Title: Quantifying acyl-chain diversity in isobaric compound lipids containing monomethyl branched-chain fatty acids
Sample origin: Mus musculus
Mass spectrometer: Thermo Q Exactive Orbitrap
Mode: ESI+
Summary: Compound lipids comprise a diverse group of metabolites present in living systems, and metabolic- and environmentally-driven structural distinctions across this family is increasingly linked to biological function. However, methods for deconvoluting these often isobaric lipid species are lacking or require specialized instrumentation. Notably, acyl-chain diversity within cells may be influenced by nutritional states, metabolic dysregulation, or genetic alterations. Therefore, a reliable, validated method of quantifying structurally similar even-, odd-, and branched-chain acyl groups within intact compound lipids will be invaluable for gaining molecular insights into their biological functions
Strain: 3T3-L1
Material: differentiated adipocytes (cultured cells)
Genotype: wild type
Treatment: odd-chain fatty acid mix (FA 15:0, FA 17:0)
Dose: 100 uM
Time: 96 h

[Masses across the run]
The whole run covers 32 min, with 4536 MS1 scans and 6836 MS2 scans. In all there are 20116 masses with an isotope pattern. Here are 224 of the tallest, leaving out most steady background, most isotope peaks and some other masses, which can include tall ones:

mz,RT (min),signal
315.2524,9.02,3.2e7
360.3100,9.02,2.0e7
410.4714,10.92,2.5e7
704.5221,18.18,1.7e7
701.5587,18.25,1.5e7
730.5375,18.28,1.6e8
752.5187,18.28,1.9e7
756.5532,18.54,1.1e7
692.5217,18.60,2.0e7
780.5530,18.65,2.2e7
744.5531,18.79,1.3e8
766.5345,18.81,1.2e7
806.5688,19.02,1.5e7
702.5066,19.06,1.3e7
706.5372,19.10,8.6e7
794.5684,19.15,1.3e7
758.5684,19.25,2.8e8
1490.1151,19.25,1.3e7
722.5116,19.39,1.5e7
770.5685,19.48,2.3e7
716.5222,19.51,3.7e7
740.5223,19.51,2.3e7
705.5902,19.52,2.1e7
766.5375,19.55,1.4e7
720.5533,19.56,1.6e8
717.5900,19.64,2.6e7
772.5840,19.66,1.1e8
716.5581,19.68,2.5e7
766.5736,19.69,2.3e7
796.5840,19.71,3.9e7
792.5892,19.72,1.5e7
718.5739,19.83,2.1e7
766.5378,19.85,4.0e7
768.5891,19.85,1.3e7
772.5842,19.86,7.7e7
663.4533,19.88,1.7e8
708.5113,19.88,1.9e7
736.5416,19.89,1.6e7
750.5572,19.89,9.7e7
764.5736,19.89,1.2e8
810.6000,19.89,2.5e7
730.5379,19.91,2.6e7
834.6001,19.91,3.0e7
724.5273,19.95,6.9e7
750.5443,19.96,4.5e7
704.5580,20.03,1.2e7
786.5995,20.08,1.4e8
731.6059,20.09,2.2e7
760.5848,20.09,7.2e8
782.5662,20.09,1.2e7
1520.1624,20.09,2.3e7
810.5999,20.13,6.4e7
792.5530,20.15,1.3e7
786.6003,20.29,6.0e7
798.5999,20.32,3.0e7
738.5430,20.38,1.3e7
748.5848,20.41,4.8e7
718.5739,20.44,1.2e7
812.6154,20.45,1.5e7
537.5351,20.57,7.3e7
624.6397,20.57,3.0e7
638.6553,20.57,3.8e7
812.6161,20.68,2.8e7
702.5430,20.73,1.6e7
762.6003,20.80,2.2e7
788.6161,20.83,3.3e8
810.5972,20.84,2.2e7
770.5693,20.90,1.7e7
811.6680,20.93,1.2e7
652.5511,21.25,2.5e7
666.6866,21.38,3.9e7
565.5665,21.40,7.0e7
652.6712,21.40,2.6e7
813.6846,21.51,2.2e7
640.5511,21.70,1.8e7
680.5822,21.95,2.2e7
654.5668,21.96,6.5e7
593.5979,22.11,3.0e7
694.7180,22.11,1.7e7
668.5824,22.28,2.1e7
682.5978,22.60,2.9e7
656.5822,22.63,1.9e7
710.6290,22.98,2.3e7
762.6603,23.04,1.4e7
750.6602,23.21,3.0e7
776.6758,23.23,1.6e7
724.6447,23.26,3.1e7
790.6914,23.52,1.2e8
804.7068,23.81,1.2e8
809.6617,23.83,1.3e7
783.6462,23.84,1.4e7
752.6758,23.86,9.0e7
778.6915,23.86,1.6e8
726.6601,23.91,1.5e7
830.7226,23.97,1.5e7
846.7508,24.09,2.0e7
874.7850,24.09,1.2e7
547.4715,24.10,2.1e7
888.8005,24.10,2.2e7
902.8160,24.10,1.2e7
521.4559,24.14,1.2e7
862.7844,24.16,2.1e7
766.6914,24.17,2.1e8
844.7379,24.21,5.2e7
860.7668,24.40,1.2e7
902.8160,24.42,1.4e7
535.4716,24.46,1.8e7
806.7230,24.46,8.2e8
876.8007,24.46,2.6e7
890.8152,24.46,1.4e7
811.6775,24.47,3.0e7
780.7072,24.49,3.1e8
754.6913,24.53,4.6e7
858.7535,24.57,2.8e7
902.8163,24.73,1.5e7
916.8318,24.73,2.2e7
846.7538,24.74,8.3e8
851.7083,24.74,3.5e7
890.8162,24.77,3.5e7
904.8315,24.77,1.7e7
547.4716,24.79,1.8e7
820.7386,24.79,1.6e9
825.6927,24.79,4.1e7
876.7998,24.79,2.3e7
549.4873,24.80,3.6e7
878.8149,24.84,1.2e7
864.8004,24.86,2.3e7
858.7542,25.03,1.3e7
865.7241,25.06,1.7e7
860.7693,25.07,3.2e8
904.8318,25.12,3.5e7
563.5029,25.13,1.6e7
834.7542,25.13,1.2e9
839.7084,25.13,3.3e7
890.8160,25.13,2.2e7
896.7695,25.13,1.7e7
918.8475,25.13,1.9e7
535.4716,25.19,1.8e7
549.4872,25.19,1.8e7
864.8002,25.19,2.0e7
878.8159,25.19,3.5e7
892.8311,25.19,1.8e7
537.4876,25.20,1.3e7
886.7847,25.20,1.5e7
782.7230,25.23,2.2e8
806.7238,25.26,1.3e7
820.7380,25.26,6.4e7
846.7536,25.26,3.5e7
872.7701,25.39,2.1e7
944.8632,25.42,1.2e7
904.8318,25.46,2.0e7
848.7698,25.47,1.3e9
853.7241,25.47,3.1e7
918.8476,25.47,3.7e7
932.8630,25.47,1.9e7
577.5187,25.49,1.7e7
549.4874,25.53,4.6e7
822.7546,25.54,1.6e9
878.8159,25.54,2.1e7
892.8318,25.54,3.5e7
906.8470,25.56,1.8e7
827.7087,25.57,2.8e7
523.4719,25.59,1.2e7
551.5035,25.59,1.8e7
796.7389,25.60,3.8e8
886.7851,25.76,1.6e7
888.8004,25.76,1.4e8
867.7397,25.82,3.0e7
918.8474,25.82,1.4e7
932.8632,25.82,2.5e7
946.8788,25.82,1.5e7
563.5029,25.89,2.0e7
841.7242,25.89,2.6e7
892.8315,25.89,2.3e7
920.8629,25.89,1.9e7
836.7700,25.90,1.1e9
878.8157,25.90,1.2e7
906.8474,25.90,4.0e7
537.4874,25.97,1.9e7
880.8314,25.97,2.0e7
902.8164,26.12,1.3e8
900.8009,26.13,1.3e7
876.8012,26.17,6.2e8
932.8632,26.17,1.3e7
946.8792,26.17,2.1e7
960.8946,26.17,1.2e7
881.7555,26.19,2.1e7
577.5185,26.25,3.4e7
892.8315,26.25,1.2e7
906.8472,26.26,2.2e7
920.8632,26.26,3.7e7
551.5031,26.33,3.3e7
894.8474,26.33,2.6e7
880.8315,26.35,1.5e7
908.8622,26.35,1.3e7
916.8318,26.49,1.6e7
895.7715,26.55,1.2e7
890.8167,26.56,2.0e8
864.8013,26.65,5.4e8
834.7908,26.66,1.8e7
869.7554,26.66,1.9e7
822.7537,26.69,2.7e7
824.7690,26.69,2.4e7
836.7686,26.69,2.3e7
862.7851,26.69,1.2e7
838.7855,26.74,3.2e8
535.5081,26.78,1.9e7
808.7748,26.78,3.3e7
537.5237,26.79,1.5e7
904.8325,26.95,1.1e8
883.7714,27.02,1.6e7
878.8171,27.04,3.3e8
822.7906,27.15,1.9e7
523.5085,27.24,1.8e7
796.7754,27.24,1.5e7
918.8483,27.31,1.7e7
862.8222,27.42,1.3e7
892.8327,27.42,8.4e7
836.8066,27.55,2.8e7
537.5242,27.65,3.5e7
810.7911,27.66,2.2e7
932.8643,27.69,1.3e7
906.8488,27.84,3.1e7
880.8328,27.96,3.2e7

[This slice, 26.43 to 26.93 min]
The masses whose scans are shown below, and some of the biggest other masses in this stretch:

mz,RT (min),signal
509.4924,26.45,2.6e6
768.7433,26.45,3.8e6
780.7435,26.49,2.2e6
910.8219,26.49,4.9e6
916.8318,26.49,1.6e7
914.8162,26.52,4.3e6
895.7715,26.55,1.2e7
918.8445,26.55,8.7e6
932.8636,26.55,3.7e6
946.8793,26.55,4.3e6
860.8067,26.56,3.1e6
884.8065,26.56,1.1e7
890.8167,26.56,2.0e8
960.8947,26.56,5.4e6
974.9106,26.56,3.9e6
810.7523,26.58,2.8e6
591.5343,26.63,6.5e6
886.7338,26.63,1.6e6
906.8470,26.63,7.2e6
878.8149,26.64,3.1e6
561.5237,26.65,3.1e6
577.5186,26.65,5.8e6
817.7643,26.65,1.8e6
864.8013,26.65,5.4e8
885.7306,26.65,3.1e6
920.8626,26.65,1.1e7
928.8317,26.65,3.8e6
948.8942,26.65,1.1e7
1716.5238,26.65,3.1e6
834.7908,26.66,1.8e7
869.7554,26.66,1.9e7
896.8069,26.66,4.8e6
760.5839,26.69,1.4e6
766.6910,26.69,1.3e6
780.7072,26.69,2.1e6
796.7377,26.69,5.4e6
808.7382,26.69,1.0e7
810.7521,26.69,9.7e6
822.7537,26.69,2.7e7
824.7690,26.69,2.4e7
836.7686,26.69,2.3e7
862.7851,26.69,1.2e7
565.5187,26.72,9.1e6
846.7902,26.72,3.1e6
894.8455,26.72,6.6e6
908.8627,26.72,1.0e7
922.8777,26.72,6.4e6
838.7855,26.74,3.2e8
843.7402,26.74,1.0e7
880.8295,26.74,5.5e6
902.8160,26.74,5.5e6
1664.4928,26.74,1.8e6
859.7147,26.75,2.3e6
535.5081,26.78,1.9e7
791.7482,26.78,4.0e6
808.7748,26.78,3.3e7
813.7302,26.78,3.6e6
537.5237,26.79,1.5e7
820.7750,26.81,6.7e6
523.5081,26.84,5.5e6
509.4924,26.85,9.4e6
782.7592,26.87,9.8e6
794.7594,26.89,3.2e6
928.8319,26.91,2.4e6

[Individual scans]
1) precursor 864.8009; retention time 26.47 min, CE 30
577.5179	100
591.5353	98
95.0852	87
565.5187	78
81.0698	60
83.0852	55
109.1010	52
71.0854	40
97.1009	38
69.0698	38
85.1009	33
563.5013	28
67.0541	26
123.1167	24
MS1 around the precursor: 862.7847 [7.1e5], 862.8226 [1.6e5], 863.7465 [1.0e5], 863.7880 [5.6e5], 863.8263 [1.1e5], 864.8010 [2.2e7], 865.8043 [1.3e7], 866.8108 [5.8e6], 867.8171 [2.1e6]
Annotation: The ion is C54H106NO6+. Confidence 1.00.
Fragment ions: 67.0541 C5H7+; 69.0698 C5H9+; 71.0854 C5H11+; 81.0698 C6H9+; 83.0852 C6H11+; 85.1009 C6H13+; 95.0852 C7H11+; 97.1009 C7H13+; 109.1010 C8H13+; 123.1167 C9H15+; 563.5013 C36H67O4+; 565.5187 C36H69O4+; 577.5179 C37H69O4+; 591.5353 C38H71O4+

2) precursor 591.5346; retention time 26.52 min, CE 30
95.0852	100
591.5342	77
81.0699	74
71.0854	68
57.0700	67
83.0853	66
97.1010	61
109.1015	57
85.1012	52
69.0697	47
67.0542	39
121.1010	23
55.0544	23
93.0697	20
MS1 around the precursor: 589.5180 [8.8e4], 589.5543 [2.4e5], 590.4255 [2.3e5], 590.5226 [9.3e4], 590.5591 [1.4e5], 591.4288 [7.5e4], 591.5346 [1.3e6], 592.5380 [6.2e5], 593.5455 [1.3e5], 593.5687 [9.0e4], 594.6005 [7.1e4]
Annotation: Comes out with scan 1, which has this ion among its fragments, so it may be a piece formed before the scan. From this scan alone: The ion is C38H71O4+. Confidence 1.00. Likely class: Glycerolipids.
Fragment ions: 55.0544 C4H7+; 57.0700 C4H9+; 67.0542 C5H7+; 69.0697 C5H9+; 71.0854 C5H11+; 81.0699 C6H9+; 83.0853 C6H11+; 85.1012 C6H13+; 93.0697 C7H9+; 95.0852 C7H11+; 97.1010 C7H13+; 109.1015 C8H13+; 121.1010 C9H13+; 591.5342 C38H71O4+ (precursor)

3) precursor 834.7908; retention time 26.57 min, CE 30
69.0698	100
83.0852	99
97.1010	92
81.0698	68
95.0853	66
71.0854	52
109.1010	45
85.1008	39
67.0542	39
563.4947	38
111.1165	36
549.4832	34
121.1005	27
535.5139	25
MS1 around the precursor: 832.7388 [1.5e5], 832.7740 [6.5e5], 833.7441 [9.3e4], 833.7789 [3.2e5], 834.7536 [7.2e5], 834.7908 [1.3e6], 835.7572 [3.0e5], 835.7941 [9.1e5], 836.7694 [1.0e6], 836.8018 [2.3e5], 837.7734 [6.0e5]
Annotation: Ion C53H104NO5+, likely [M+NH4]+ of C53H100O5; structure open. Confidence 0.94. Likely class: Glycerolipids.
Fragment ions: 67.0542 C5H7+; 69.0698 C5H9+; 71.0854 C5H11+; 81.0698 C6H9+; 83.0852 C6H11+; 85.1008 C6H13+; 95.0853 C7H11+; 97.1010 C7H13+; 109.1010 C8H13+; 111.1165 C8H15+; 121.1005 C9H13+

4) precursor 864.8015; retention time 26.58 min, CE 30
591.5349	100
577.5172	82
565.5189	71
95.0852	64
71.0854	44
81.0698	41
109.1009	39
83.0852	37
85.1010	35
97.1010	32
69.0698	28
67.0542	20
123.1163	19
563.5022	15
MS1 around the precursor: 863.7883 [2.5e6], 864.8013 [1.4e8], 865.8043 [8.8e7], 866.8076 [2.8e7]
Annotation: Lipid: TG 51:1 (C54H102O6, [M+NH4]+).
Fragment ions: 67.0542 C5H7+; 69.0698 C5H9+; 71.0854 C5H11+; 81.0698 C6H9+; 83.0852 C6H11+; 85.1010 C6H13+; 95.0852 C7H11+; 97.1010 C7H13+; 109.1009 C8H13+; 123.1163 C9H15+; 563.5022 C36H67O4+; 565.5189 C36H69O4+; 577.5172 C37H69O4+; 591.5349 C38H71O4+

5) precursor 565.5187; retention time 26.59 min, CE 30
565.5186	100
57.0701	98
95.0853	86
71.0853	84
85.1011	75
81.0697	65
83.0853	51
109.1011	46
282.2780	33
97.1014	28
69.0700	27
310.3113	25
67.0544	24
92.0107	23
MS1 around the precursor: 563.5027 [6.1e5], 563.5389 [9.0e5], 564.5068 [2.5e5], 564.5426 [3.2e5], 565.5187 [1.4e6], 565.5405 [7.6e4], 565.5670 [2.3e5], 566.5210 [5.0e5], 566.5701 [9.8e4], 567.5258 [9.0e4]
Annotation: The ion is C36H69O4+. Confidence 0.93. Likely class: Glycerolipids.
Fragment ions: 57.0701 C4H9+; 67.0544 C5H7+; 69.0700 C5H9+; 71.0853 C5H11+; 81.0697 C6H9+; 83.0853 C6H11+; 85.1011 C6H13+; 95.0853 C7H11+; 97.1014 C7H13+; 109.1011 C8H13+; 565.5186 C36H69O4+ (precursor)

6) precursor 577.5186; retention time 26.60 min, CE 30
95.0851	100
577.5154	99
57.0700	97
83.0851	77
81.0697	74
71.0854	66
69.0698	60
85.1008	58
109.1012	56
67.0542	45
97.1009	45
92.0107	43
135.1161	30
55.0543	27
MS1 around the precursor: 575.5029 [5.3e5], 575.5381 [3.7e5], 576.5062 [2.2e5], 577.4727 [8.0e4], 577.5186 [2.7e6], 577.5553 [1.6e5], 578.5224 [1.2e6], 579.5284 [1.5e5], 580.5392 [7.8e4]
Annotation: The ion is C37H69O4+. Confidence 1.00. Likely class: Glycerolipids.
Fragment ions: 55.0543 C4H7+; 57.0700 C4H9+; 67.0542 C5H7+; 69.0698 C5H9+; 71.0854 C5H11+; 81.0697 C6H9+; 83.0851 C6H11+; 85.1008 C6H13+; 95.0851 C7H11+; 97.1009 C7H13+; 109.1012 C8H13+; 135.1161 C10H15+; 577.5154 C37H69O4+ (precursor)

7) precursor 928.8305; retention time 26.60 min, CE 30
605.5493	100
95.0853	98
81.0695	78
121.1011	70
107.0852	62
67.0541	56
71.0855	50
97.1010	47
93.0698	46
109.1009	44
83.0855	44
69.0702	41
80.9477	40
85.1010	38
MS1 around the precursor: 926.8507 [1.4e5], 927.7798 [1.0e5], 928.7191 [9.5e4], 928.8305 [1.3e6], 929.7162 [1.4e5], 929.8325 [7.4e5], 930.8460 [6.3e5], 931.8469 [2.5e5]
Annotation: Ion C59H110NO6+, likely [M+NH4]+ of C59H106O6; structure open. Confidence 0.95. Likely class: Glycerolipids.
Fragment ions: 67.0541 C5H7+; 69.0702 C5H9+; 71.0855 C5H11+; 81.0695 C6H9+; 83.0855 C6H11+; 85.1010 C6H13+; 93.0698 C7H9+; 95.0853 C7H11+; 97.1010 C7H13+; 107.0852 C8H11+; 109.1009 C8H13+; 121.1011 C9H13+; 605.5493 C39H73O4+

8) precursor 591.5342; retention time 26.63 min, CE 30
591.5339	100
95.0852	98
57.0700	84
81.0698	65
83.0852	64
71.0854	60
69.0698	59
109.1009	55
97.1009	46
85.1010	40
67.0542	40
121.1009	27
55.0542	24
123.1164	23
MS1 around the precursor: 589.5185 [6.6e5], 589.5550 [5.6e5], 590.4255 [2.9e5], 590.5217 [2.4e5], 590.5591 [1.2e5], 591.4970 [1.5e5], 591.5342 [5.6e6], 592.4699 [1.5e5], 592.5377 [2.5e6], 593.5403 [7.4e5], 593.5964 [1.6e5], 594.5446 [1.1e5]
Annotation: Comes out with scan 4, whose fragments include this mass, so it may be a piece formed before the scan. From this scan alone: The ion is C38H71O4+. Confidence 1.00.
Fragment ions: 55.0542 C4H7+; 57.0700 C4H9+; 67.0542 C5H7+; 69.0698 C5H9+; 71.0854 C5H11+; 81.0698 C6H9+; 83.0852 C6H11+; 85.1010 C6H13+; 95.0852 C7H11+; 97.1009 C7H13+; 109.1009 C8H13+; 121.1009 C9H13+; 123.1164 C9H15+; 591.5339 C38H71O4+ (precursor)

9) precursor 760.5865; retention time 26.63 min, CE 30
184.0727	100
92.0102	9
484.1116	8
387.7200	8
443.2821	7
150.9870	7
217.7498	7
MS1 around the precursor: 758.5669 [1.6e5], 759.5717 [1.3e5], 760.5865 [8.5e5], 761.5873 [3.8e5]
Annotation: PC 34:1, C42H82NO8P, [M+H]+; phosphatidylcholine by its class-specific fragments.
Fragment ions: 184.0727 C5H15NO4P+

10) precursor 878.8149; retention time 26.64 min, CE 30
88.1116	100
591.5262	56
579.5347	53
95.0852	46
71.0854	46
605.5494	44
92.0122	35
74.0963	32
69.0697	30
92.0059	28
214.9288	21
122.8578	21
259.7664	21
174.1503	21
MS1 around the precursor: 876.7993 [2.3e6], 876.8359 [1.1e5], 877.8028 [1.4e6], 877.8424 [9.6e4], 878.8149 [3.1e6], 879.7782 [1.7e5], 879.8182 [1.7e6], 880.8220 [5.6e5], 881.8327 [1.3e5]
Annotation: The ion is C55H108NO6+. Confidence 1.00. Likely class: Glycerolipids.
Fragment ions: 69.0697 C5H9+; 71.0854 C5H11+; 95.0852 C7H11+; 579.5347 C37H71O4+; 605.5494 C39H73O4+

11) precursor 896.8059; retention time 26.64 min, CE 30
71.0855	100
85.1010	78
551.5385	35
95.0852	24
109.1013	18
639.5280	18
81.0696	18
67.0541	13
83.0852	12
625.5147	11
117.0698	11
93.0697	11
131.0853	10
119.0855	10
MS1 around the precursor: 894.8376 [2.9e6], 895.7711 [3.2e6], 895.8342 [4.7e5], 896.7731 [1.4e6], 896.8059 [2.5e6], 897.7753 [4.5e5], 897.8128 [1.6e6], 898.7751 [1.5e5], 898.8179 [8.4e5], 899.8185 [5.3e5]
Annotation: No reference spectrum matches. No formula scored well. Low-mass fragments fit 131.0853 C10H11+, 119.0855 C9H11+, 117.0698 C9H9+, 109.1013 C8H13+, 95.0852 C7H11+, 93.0697 C7H9+, 85.1010 C6H13+, 83.0852 C6H11+, 81.0696 C6H9+, 71.0855 C5H11+, 67.0541 C5H7+.

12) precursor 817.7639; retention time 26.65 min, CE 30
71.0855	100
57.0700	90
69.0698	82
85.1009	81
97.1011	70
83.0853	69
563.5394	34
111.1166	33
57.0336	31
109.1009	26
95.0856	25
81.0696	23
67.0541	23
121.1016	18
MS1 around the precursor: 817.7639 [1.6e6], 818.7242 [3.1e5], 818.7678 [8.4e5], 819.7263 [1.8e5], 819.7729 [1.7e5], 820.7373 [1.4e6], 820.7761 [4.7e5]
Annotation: Comes out with scan 3, and together they fit one molecule, C53H100O5, as [M+NH4]+ there and [M+H]+ here. The ion is then C53H101O5+.
Fragment ions: 57.0336 C3H5O+; 57.0700 C4H9+; 67.0541 C5H7+; 69.0698 C5H9+; 71.0855 C5H11+; 81.0696 C6H9+; 83.0853 C6H11+; 85.1009 C6H13+; 95.0856 C7H11+; 97.1011 C7H13+; 109.1009 C8H13+; 111.1166 C8H15+; 121.1016 C9H13+; 563.5394 C37H71O3+

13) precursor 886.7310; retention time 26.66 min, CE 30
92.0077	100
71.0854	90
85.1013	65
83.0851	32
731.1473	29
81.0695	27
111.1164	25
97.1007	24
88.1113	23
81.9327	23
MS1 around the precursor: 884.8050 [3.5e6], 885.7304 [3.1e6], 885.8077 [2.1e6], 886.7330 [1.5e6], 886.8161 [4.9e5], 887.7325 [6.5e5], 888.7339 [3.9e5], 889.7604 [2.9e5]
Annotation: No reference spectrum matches. No formula scored well. Low-mass fragments fit 111.1164 C8H15+, 97.1007 C7H13+, 85.1013 C6H13+, 83.0851 C6H11+, 81.0695 C6H9+, 71.0854 C5H11+.

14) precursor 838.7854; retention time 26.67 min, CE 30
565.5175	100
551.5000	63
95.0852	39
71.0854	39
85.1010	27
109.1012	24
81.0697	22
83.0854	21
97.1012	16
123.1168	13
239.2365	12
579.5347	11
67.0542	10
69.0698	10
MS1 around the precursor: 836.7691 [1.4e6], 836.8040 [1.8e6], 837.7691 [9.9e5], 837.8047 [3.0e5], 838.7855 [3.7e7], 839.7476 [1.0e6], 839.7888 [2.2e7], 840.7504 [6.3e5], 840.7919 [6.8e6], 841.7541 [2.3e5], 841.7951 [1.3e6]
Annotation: Lipid: TG 49:0 (C52H100O6, [M+NH4]+).
Fragment ions: 67.0542 C5H7+; 69.0698 C5H9+; 71.0854 C5H11+; 81.0697 C6H9+; 83.0854 C6H11+; 85.1010 C6H13+; 95.0852 C7H11+; 97.1012 C7H13+; 109.1012 C8H13+; 123.1168 C9H15+; 239.2365 C16H31O+; 565.5175 C36H69O4+; 579.5347 C37H71O4+

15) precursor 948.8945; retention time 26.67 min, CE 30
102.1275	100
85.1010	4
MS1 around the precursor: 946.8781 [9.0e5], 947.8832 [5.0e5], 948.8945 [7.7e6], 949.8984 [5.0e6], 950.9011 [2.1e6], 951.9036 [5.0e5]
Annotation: Tentative composition C60H118NO6+. Confidence 0.60.

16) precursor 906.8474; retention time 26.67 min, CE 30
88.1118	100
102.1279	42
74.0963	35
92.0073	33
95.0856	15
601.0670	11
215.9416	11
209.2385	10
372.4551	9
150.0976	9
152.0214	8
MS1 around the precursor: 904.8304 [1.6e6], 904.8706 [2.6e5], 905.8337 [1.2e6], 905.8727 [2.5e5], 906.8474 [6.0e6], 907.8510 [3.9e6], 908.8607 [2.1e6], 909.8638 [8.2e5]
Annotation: Tentative composition C57H112NO6+. Confidence 0.83.
Fragment ions: 95.0856 C7H11+

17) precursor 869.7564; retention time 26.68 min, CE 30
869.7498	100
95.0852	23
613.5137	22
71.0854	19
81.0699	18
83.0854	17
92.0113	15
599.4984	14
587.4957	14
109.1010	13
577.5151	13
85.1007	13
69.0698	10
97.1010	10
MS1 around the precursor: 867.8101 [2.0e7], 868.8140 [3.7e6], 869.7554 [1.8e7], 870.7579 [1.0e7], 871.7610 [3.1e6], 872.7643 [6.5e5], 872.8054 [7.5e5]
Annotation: Comes out with scan 4, and together they fit one molecule, C54H102O6, as [M+NH4]+ there and [M+Na]+ here. So this ion is probably C54H102NaO6+.
Fragment ions: 69.0698 C5H9+; 71.0854 C5H11+; 81.0699 C6H9+; 83.0854 C6H11+; 85.1007 C6H13+; 95.0852 C7H11+; 97.1010 C7H13+; 109.1010 C8H13+; 577.5151 C35H70NaO4+; 599.4984 C37H68NaO4+; 613.5137 C38H70NaO4+; 869.7498 C54H102NaO6+ (precursor)

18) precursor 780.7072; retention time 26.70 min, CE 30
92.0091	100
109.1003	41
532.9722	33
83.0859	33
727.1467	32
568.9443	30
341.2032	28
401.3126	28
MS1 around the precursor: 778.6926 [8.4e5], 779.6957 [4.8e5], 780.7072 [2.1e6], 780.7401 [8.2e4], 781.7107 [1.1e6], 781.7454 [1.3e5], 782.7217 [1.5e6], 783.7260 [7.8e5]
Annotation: Tentative composition C48H94NO6+.

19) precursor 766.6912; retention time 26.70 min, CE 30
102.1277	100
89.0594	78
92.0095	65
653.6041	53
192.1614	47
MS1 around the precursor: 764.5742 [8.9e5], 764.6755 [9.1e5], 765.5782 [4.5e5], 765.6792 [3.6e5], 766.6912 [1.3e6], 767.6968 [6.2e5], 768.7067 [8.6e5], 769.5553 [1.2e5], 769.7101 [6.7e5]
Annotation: Tentative composition C47H92NO6+. Confidence 0.62.
Fragment ions: 653.6041 C41H81O5+ loss of C6H11NO

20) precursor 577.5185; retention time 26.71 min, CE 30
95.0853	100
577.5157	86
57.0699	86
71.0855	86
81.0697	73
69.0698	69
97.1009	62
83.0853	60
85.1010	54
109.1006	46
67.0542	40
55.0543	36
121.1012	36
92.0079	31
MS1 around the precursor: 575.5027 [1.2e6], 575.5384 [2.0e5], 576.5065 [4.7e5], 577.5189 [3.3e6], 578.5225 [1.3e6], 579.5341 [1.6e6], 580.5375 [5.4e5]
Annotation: The ion is C37H69O4+. Confidence 1.00.
Fragment ions: 55.0543 C4H7+; 57.0699 C4H9+; 67.0542 C5H7+; 69.0698 C5H9+; 71.0855 C5H11+; 81.0697 C6H9+; 83.0853 C6H11+; 85.1010 C6H13+; 95.0853 C7H11+; 97.1009 C7H13+; 109.1006 C8H13+; 121.1012 C9H13+; 577.5157 C37H69O4+ (precursor)

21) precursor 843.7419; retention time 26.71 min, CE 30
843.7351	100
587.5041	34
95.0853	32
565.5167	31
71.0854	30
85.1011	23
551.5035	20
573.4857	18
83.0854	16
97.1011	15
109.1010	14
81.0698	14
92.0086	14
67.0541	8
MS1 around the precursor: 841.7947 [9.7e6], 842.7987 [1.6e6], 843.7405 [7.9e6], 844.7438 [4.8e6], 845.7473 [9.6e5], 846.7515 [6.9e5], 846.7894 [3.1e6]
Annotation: Comes out with scan 14, and together they fit one molecule, C52H100O6, as [M+NH4]+ there and [M+Na]+ here. So this ion is probably C52H100NaO6+.
Fragment ions: 67.0541 C5H7+; 71.0854 C5H11+; 81.0698 C6H9+; 83.0854 C6H11+; 85.1011 C6H13+; 95.0853 C7H11+; 97.1011 C7H13+; 109.1010 C8H13+; 551.5035 C35H67O4+; 573.4857 C35H66NaO4+; 843.7351 C52H100NaO6+ (precursor)

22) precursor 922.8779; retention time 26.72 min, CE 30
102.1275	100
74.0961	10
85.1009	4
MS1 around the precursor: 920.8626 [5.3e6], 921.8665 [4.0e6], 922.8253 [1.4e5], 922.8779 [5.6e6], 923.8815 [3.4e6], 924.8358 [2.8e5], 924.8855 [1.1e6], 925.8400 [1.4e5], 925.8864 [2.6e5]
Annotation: Tentative composition C58H116NO6+. Confidence 0.83.
Fragment ions: 85.1009 C6H13+

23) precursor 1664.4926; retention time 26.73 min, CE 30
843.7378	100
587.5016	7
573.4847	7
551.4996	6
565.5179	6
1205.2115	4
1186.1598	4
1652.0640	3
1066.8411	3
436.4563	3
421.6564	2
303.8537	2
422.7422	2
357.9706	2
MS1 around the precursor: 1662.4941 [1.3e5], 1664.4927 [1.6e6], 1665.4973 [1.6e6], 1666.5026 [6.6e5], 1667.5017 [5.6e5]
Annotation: Appears at about the same time as scan 14, and the two masses fit one molecule, C52H100O6, as [M+NH4]+ there and [2M+Na]+ here. That would make the ion C104H200NaO12+.

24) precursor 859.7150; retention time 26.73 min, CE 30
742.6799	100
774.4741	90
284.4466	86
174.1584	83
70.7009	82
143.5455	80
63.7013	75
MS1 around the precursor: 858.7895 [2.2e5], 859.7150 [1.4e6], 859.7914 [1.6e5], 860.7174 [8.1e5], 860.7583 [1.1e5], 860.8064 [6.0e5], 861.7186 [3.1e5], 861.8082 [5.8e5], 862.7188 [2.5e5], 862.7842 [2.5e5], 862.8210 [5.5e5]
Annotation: Comes out with scan 14, and the two masses fit one molecule, C52H100O6, as [M+NH4]+ there and [M+K]+ here. So this ion is probably C52H100KO6+.

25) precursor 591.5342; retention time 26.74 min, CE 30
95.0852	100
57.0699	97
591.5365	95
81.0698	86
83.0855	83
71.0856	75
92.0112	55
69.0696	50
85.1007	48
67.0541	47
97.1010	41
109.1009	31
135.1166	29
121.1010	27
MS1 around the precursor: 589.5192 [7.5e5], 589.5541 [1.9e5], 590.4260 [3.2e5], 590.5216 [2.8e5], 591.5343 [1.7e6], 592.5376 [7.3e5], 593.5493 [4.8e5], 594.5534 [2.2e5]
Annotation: Comes out with scan 4, which has this ion among its fragments, so it may be a piece broken off in the ion source. Going by this scan only: The ion is C38H71O4+. Confidence 1.00. Likely class: Glycerolipids.
Fragment ions: 57.0699 C4H9+; 67.0541 C5H7+; 69.0696 C5H9+; 71.0856 C5H11+; 81.0698 C6H9+; 83.0855 C6H11+; 85.1007 C6H13+; 95.0852 C7H11+; 97.1010 C7H13+; 109.1009 C8H13+; 121.1010 C9H13+; 135.1166 C10H15+; 591.5365 C38H71O4+ (precursor)

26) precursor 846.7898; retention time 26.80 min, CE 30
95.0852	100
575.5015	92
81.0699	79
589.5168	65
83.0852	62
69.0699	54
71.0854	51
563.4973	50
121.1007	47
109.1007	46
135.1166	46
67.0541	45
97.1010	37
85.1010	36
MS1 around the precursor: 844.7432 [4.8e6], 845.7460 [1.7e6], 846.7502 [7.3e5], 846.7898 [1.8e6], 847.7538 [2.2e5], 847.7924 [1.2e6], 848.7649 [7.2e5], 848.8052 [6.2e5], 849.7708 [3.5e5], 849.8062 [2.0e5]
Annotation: The ion is C54H104NO5+. Another ion of the same compound would help confirm this. Confidence 0.97.
Fragment ions: 67.0541 C5H7+; 69.0699 C5H9+; 71.0854 C5H11+; 81.0699 C6H9+; 83.0852 C6H11+; 85.1010 C6H13+; 95.0852 C7H11+; 97.1010 C7H13+; 109.1007 C8H13+; 121.1007 C9H13+; 135.1166 C10H15+; 575.5015 C37H67O4+; 589.5168 C38H69O4+

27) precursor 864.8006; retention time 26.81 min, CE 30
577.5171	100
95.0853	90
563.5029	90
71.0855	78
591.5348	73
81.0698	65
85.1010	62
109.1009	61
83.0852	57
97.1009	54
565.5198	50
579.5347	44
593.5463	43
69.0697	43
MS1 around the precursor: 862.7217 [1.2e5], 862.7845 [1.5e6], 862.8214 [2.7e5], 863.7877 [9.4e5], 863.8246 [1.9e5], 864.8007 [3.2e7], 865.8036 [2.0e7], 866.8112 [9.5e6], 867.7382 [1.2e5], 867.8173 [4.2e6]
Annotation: The ion is C54H106NO6+. Confidence 0.98. Likely class: Glycerolipids.
Fragment ions: 69.0697 C5H9+; 71.0855 C5H11+; 81.0698 C6H9+; 83.0852 C6H11+; 85.1010 C6H13+; 95.0853 C7H11+; 97.1009 C7H13+; 109.1009 C8H13+; 563.5029 C36H67O4+; 565.5198 C36H69O4+; 577.5171 C37H69O4+; 579.5347 C37H71O4+; 591.5348 C38H71O4+

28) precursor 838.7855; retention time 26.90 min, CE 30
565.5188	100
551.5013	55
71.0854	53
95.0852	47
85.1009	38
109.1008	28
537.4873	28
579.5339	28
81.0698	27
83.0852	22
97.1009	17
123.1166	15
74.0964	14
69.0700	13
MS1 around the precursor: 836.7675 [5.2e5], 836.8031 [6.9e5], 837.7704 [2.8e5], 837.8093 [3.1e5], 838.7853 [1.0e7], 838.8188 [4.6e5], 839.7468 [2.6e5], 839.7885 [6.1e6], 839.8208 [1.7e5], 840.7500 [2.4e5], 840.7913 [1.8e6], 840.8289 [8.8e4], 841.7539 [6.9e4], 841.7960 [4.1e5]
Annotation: The ion is C52H104NO6+. Confidence 1.00. Likely class: Glycerolipids.
Fragment ions: 69.0700 C5H9+; 71.0854 C5H11+; 81.0698 C6H9+; 83.0852 C6H11+; 85.1009 C6H13+; 95.0852 C7H11+; 97.1009 C7H13+; 109.1008 C8H13+; 123.1166 C9H15+; 537.4873 C34H65O4+; 551.5013 C35H67O4+; 565.5188 C36H69O4+; 579.5339 C37H71O4+

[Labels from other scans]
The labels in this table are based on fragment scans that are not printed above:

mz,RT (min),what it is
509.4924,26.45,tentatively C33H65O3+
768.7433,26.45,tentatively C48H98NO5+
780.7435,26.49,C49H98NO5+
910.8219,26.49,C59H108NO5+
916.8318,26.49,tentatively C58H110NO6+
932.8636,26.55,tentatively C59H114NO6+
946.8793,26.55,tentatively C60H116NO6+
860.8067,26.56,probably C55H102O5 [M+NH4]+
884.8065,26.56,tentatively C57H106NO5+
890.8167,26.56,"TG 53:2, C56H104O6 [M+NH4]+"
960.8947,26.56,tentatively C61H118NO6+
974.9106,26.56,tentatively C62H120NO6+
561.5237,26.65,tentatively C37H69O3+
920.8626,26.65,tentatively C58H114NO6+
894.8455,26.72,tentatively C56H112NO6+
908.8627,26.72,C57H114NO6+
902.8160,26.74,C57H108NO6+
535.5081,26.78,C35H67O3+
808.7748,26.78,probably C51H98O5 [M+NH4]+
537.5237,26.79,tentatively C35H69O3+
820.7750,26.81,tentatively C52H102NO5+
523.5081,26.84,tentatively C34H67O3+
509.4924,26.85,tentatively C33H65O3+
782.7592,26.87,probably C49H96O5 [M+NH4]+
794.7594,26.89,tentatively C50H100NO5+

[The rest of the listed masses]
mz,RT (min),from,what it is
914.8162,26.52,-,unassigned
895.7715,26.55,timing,probably [M+Na]+ of the molecule that gives 890.8167 (TG 53:2)
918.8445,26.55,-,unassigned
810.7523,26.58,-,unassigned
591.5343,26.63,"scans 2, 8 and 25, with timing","C38H71O4+, probably an in-source fragment of the molecule that gives 864.8013 (TG 51:1)"
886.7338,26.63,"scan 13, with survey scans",probably an isotope peak of 885.7306
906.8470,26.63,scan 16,tentatively C57H112NO6+
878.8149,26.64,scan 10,C55H108NO6+
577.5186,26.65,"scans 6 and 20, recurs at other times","C37H69O4+ (perhaps background, or a peak's tail)"
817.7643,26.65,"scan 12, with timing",probably [M+H]+ of the molecule that gives 834.7908 (C53H100O5)
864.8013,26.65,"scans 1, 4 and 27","TG 51:1, C54H102O6 [M+NH4]+"
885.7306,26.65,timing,probably [M+K]+ of the molecule that gives 864.8013 (TG 51:1)
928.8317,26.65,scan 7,probably C59H106O6 [M+NH4]+
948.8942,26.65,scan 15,tentatively C60H118NO6+
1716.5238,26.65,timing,probably [2M+Na]+ of the molecule that gives 864.8013 (TG 51:1)
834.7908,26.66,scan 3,probably C53H100O5 [M+NH4]+
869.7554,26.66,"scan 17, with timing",probably [M+Na]+ of the molecule that gives 864.8013 (TG 51:1)
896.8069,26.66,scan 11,unassigned
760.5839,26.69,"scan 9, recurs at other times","PC 34:1, C42H82NO8P [M+H]+ (perhaps background, or a peak's tail)"
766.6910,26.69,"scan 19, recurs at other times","tentatively C47H92NO6+ (perhaps background, or a peak's tail)"
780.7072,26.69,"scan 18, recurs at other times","tentatively C48H94NO6+ (perhaps background, or a peak's tail)"
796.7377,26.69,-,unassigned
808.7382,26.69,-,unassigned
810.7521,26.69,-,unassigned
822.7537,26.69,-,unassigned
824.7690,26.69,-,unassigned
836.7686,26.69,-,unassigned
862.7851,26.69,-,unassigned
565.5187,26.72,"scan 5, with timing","C36H69O4+, probably an in-source fragment of the molecule that gives 838.7855 (TG 49:0)"
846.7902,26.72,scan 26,probably C54H104NO5+
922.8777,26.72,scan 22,tentatively C58H116NO6+
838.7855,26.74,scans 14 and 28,"TG 49:0, C52H100O6 [M+NH4]+"
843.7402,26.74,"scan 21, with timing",probably [M+Na]+ of the molecule that gives 838.7855 (TG 49:0)
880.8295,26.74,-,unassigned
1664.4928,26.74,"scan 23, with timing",probably [2M+Na]+ of the molecule that gives 838.7855 (TG 49:0)
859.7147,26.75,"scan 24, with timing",probably [M+K]+ of the molecule that gives 838.7855 (TG 49:0)
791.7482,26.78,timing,probably [M+H]+ of the molecule that gives 808.7748 (C51H98O5)
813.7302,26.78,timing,probably [M+Na]+ of the molecule that gives 808.7748 (C51H98O5)
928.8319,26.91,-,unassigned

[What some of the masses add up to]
- At 26.56 min, 2 masses probably come from one molecule, TG 53:2 (C56H104O6): 890.8167 [M+NH4]+ and 895.7715 [M+Na]+.
- At 26.65 min, 5 masses probably come from one molecule, TG 51:1 (C54H102O6): 864.8013 [M+NH4]+, 869.7554 [M+Na]+, 885.7306 [M+K]+, 1716.5238 [2M+Na]+ and 591.5343 fragment.
- At 26.66 min, 2 masses probably come from one molecule, C53H100O5: 834.7908 [M+NH4]+ and 817.7643 [M+H]+.
- At 26.74 min, 5 masses probably come from one molecule, TG 49:0 (C52H100O6): 838.7855 [M+NH4]+, 843.7402 [M+Na]+, 859.7147 [M+K]+, 1664.4928 [2M+Na]+ and 565.5187 fragment.
- At 26.78 min, 3 masses probably come from one molecule, C51H98O5: 808.7748 [M+NH4]+, 791.7482 [M+H]+ and 813.7302 [M+Na]+.